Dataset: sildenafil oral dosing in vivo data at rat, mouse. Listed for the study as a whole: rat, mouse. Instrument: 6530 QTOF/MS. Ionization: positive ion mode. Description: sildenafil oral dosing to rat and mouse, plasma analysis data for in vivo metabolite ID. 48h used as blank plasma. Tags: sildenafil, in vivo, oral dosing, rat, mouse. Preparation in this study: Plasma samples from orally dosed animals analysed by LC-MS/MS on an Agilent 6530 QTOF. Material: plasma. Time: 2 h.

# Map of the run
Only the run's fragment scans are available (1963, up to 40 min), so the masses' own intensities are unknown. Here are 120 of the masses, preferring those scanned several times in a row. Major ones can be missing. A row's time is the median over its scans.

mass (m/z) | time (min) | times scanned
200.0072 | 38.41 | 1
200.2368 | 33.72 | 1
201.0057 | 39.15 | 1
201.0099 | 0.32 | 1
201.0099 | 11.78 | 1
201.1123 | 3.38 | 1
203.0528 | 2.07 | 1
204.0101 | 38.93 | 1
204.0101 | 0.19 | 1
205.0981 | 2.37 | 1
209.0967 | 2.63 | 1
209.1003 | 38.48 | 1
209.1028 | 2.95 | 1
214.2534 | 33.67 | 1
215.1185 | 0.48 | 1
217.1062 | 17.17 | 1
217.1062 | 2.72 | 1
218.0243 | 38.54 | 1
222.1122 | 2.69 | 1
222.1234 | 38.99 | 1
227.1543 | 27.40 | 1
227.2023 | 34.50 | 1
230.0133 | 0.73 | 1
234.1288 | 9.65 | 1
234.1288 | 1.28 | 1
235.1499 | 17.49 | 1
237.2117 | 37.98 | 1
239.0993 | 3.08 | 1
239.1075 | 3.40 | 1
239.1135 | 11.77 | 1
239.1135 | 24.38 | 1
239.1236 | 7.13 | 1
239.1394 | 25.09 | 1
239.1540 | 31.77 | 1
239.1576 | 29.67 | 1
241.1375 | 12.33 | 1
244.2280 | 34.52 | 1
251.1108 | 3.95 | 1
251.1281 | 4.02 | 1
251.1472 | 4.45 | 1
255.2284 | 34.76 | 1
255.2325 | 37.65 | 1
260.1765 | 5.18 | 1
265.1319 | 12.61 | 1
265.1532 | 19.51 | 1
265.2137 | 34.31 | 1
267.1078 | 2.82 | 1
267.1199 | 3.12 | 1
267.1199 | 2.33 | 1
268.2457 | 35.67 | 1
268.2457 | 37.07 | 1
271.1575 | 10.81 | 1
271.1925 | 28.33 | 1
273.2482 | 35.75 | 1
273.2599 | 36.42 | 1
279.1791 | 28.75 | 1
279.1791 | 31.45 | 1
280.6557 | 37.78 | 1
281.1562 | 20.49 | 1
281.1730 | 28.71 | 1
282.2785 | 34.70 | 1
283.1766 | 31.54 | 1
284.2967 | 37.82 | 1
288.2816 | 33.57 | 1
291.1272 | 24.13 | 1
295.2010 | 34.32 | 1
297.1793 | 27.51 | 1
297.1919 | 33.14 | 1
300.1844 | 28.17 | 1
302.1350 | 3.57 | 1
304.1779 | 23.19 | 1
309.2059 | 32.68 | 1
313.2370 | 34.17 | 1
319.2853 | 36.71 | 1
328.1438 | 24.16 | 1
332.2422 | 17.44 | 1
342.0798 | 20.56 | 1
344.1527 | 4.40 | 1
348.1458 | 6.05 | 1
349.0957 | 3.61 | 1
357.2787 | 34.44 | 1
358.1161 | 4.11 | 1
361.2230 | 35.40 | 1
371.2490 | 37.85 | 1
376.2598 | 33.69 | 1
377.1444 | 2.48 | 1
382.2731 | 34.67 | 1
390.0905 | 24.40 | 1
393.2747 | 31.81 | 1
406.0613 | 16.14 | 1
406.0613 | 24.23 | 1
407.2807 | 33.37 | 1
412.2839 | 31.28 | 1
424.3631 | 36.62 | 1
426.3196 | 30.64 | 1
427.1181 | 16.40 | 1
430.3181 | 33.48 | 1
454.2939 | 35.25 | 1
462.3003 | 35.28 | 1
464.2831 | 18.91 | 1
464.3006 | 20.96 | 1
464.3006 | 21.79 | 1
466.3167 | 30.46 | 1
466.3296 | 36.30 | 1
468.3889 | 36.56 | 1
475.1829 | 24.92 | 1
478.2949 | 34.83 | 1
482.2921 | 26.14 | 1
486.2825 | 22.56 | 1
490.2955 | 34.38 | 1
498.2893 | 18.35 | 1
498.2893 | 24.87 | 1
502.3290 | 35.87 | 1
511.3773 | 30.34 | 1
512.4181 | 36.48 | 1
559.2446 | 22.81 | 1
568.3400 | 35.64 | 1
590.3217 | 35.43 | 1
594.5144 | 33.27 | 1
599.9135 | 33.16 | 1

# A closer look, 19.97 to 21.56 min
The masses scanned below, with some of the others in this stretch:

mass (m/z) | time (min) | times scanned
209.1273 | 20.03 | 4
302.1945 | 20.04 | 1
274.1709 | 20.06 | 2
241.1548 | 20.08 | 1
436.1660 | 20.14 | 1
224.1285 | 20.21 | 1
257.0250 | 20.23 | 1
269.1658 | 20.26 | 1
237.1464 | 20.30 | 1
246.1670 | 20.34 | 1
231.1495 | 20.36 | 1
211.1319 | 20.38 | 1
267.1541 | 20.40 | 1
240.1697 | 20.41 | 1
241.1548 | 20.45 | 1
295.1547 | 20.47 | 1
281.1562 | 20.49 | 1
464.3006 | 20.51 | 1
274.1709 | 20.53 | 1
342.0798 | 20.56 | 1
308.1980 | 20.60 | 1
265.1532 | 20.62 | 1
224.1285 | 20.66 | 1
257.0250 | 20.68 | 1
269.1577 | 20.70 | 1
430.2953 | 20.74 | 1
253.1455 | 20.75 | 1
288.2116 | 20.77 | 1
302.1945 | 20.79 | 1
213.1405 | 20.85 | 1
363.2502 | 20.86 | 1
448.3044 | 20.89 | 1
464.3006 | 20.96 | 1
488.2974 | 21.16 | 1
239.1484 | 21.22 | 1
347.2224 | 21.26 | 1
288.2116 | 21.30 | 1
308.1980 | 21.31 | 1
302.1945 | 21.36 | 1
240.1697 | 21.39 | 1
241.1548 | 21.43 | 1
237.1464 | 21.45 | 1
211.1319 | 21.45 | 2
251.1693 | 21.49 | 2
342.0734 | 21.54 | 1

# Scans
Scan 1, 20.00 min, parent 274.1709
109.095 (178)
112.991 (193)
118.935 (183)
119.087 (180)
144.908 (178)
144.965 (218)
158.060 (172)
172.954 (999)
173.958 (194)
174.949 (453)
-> Not annotated.

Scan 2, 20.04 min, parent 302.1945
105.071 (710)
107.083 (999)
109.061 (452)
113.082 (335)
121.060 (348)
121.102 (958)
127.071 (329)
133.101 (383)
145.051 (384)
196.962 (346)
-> Fragments with one fitting formula: 133.101 C10H13+, 121.102 C9H13+.

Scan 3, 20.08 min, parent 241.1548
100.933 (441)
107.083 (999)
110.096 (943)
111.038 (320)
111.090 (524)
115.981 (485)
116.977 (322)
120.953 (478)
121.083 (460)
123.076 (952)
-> Ion formula probably C12H21N2O3+. This scan alone may not settle the call. Some main peaks are unassigned, so the spectrum may be mixed.

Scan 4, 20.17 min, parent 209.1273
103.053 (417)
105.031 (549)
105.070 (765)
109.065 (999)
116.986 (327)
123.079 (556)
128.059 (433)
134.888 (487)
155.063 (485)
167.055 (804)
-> Possibly a dimer of the ion at 105.070. Fragments with one fitting formula: 109.065 C7H9O+, 105.070 C8H9+.

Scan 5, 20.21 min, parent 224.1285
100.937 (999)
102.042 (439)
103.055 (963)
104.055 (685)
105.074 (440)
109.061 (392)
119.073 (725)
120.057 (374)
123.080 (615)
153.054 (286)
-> Ion formula probably C12H18NO3+. Some main peaks are unassigned, so the spectrum may be mixed.

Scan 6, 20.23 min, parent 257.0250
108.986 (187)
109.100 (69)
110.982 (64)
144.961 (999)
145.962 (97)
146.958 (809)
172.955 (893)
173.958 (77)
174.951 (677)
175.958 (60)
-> Reads as inorganic or metal-containing ion.

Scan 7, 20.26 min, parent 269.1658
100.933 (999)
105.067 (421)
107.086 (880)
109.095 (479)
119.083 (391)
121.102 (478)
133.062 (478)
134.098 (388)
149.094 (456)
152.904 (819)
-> Fragments with one fitting formula: 121.102 C9H13+, 107.086 C8H11+.

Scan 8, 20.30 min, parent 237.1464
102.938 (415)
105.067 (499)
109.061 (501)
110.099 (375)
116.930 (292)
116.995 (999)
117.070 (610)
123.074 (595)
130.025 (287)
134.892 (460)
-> Unassigned.

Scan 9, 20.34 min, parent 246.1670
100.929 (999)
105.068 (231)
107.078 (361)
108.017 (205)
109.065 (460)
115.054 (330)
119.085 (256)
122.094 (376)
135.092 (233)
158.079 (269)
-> Unknown.

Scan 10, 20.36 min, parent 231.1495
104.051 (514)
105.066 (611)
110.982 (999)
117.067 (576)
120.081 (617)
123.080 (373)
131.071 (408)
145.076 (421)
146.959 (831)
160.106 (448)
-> Fragments with one fitting formula: 145.076 C9H9N2+, 120.081 C8H10N+, 104.051 C7H6N+.

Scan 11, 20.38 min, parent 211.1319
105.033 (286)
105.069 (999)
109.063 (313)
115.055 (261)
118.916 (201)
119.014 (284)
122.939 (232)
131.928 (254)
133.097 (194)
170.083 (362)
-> Not annotated.

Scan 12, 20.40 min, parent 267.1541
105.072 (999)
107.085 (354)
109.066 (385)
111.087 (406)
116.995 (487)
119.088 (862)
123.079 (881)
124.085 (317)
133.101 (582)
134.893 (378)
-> Fragments with one fitting formula: 133.101 C10H13+, 109.066 C7H9O+, 107.085 C8H11+.

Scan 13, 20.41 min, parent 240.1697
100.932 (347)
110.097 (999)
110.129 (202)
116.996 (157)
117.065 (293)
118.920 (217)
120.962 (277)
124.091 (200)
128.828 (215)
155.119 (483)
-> Fragments with one fitting formula: 117.065 C4H9N2O2+, 110.097 C7H12N+.

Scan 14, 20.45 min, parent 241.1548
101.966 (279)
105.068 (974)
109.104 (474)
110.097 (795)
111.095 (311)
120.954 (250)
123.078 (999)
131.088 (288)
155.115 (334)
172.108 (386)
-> Ion formula probably C12H21N2O3+. Some main peaks are unassigned, so the spectrum may be mixed.

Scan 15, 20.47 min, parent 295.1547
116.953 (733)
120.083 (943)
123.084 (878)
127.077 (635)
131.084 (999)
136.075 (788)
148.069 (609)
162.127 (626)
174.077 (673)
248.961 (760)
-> Unassigned.

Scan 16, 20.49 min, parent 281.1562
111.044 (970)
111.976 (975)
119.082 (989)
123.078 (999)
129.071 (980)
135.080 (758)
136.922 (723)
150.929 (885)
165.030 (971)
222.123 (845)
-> No confident match or formula.

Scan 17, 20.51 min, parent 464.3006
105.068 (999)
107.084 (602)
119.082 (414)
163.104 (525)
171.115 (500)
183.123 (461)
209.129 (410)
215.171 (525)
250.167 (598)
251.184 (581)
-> Ion formula probably C26H42NO6+. This scan alone may not settle the call. Some main peaks are unassigned, so the spectrum may be mixed.

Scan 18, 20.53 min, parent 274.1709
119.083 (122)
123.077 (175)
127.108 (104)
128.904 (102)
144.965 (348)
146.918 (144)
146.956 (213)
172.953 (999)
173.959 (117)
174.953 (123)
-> No confident match or formula.

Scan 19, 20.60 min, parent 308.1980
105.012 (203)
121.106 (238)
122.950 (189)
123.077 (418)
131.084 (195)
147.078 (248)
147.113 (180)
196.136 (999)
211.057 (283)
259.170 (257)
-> Fragments with one fitting formula: 147.113 C6H15N2O2+.

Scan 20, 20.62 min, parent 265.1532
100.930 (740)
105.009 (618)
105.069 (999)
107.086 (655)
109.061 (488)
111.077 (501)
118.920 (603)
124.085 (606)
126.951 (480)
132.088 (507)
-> Fragments with one fitting formula: 107.086 C8H11+.

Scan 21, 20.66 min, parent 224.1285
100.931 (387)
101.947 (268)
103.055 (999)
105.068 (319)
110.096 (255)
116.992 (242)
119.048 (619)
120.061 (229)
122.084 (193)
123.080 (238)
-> Ion formula probably C12H18NO3+. Some main peaks are unassigned, so the spectrum may be mixed.

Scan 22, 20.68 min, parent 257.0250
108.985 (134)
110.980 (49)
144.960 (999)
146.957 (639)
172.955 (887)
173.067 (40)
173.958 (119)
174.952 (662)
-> Reads as inorganic or metal-containing ion.

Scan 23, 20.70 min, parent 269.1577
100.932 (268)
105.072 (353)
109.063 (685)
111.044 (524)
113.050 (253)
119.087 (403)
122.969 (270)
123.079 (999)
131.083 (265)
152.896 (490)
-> Ion formula probably C15H25O2S+. Some main peaks are unassigned, so the spectrum may be mixed.

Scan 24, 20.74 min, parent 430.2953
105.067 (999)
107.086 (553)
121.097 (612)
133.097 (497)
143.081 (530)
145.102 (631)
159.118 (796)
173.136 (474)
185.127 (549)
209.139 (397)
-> Ion formula probably C26H40NO4+. Some main peaks are unassigned, so the spectrum may be mixed.

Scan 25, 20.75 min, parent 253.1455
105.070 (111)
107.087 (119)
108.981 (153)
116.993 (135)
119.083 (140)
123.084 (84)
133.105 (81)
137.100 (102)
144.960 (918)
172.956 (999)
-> Precursor loses C6H10O4 to 107.087. Fragments with one fitting formula: 105.070 C8H9+.

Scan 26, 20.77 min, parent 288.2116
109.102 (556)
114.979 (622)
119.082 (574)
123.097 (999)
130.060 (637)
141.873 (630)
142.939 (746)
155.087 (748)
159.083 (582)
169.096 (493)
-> Fragments with one fitting formula: 109.102 C8H13+.

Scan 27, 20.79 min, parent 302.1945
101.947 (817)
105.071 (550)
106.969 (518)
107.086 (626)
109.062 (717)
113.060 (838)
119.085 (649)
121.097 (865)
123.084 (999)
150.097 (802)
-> Fragments with one fitting formula: 121.097 C4H13N2O2+, 119.085 C9H11+, 107.086 C8H11+.

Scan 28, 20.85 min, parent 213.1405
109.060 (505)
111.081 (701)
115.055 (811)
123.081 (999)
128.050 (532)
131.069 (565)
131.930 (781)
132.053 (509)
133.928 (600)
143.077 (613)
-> Fragments with one fitting formula: 128.050 C9H6N+, 115.055 C9H7+.

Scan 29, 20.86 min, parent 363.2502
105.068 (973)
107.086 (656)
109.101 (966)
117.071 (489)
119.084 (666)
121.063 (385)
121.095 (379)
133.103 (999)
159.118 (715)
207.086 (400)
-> Ion formula probably C20H36NaO4+. This scan alone may not settle the call.

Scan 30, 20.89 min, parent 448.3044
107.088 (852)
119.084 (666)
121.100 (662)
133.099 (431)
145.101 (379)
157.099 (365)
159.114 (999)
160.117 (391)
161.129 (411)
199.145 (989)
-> Ion formula probably C26H42NO5+. This scan alone may not settle the call. Some main peaks are unassigned, so the spectrum may be mixed.

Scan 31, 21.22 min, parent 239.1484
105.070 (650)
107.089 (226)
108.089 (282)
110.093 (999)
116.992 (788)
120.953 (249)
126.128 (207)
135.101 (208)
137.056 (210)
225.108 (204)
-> Fragments with one fitting formula: 135.101 C6H15O3+, 126.128 C8H16N+, 105.070 C8H9+.

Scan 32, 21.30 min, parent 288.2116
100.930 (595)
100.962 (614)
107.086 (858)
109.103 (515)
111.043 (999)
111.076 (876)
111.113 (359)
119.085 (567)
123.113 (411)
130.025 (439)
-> Not annotated.

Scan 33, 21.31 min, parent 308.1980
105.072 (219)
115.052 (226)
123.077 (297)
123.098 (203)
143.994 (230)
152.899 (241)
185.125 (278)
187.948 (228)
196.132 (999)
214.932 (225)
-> Ion formula probably C16H26N3O3+. Some main peaks are unassigned, so the spectrum may be mixed.

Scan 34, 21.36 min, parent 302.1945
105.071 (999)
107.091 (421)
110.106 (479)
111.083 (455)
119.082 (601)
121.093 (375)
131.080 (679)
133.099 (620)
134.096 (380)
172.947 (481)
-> Fragments with one fitting formula: 134.096 C9H12N+, 105.071 C8H9+.

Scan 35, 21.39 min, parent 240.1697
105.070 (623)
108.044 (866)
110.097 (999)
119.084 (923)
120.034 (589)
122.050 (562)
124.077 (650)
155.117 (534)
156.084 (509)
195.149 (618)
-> Fragments with one fitting formula: 110.097 C7H12N+, 105.070 C8H9+.

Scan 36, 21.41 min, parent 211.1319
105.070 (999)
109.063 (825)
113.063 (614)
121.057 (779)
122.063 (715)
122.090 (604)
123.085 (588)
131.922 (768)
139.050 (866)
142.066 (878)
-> Fragments with one fitting formula: 139.050 C6H7N2O2+, 105.070 C8H9+.

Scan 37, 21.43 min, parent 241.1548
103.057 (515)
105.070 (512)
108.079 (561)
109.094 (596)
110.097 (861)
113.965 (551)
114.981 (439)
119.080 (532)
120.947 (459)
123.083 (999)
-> Ion formula probably C12H21N2O3+. This scan alone may not settle the call. Some main peaks are unassigned, so the spectrum may be mixed.

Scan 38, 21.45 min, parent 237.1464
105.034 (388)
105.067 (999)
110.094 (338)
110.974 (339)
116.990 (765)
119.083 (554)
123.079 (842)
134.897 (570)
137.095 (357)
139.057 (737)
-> Ion formula probably C12H22NaO3+. Some main peaks are unassigned, so the spectrum may be mixed.

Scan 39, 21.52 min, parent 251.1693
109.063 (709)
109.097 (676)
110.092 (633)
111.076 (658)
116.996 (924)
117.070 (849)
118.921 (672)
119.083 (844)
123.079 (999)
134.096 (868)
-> Unassigned.

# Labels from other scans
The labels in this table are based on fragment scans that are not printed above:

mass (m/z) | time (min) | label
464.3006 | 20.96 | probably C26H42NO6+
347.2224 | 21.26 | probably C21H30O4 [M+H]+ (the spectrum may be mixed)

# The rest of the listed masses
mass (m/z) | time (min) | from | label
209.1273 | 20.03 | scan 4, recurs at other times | not assigned (perhaps background, or a peak's tail)
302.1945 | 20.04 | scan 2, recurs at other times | not assigned (perhaps background, or a peak's tail)
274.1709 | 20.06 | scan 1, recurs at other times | not assigned (perhaps background, or a peak's tail)
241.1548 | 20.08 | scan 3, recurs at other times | tentatively C12H21N2O3+ (the spectrum may be mixed) (perhaps background, or a peak's tail)
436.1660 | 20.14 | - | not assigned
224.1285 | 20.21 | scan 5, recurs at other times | tentatively C12H18NO3+ (the spectrum may be mixed) (perhaps background, or a peak's tail)
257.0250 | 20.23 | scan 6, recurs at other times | probably an inorganic or metal-containing ion (perhaps background, or a peak's tail)
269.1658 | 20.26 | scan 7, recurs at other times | not assigned (perhaps background, or a peak's tail)
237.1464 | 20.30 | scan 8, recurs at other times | not assigned (perhaps background, or a peak's tail)
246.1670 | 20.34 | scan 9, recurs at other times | not assigned (perhaps background, or a peak's tail)
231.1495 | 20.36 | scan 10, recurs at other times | not assigned (perhaps background, or a peak's tail)
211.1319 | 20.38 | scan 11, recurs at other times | not assigned (perhaps background, or a peak's tail)
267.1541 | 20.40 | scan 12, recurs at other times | not assigned (perhaps background, or a peak's tail)
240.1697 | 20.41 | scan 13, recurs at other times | not assigned (perhaps background, or a peak's tail)
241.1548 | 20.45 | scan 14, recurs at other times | tentatively C12H21N2O3+ (the spectrum may be mixed) (perhaps background, or a peak's tail)
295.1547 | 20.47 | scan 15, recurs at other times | not assigned (perhaps background, or a peak's tail)
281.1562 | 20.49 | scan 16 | not assigned
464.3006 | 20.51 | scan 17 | tentatively C26H42NO6+ (the spectrum may be mixed)
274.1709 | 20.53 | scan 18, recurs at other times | not assigned (perhaps background, or a peak's tail)
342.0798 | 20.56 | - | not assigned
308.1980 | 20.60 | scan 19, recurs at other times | not assigned (perhaps background, or a peak's tail)
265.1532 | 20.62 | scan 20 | not assigned
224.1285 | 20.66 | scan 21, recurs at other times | tentatively C12H18NO3+ (the spectrum may be mixed) (perhaps background, or a peak's tail)
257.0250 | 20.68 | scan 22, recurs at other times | probably an inorganic or metal-containing ion (perhaps background, or a peak's tail)
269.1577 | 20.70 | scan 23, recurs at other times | tentatively C15H25O2S+ (the spectrum may be mixed) (perhaps background, or a peak's tail)
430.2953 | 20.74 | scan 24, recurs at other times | tentatively C26H40NO4+ (the spectrum may be mixed) (perhaps background, or a peak's tail)
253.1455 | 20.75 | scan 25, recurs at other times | not assigned (perhaps background, or a peak's tail)
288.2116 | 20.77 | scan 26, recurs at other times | not assigned (perhaps background, or a peak's tail)
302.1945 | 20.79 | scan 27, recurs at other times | not assigned (perhaps background, or a peak's tail)
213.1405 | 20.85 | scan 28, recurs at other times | not assigned (perhaps background, or a peak's tail)
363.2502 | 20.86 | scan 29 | tentatively C20H36NaO4+
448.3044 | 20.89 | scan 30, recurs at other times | tentatively C26H42NO5+ (the spectrum may be mixed) (perhaps background, or a peak's tail)
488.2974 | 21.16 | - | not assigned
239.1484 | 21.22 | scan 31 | not assigned
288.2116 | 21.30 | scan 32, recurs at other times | not assigned (perhaps background, or a peak's tail)
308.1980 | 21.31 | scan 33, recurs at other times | tentatively C16H26N3O3+ (the spectrum may be mixed) (perhaps background, or a peak's tail)
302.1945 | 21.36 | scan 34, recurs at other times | not assigned (perhaps background, or a peak's tail)
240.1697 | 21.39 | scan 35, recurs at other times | not assigned (perhaps background, or a peak's tail)
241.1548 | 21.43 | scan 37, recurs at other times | tentatively C12H21N2O3+ (the spectrum may be mixed) (perhaps background, or a peak's tail)
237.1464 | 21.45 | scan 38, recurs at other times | tentatively C12H22NaO3+ (the spectrum may be mixed) (perhaps background, or a peak's tail)
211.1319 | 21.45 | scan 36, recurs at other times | not assigned (perhaps background, or a peak's tail)
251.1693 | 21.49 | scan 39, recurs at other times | not assigned (perhaps background, or a peak's tail)
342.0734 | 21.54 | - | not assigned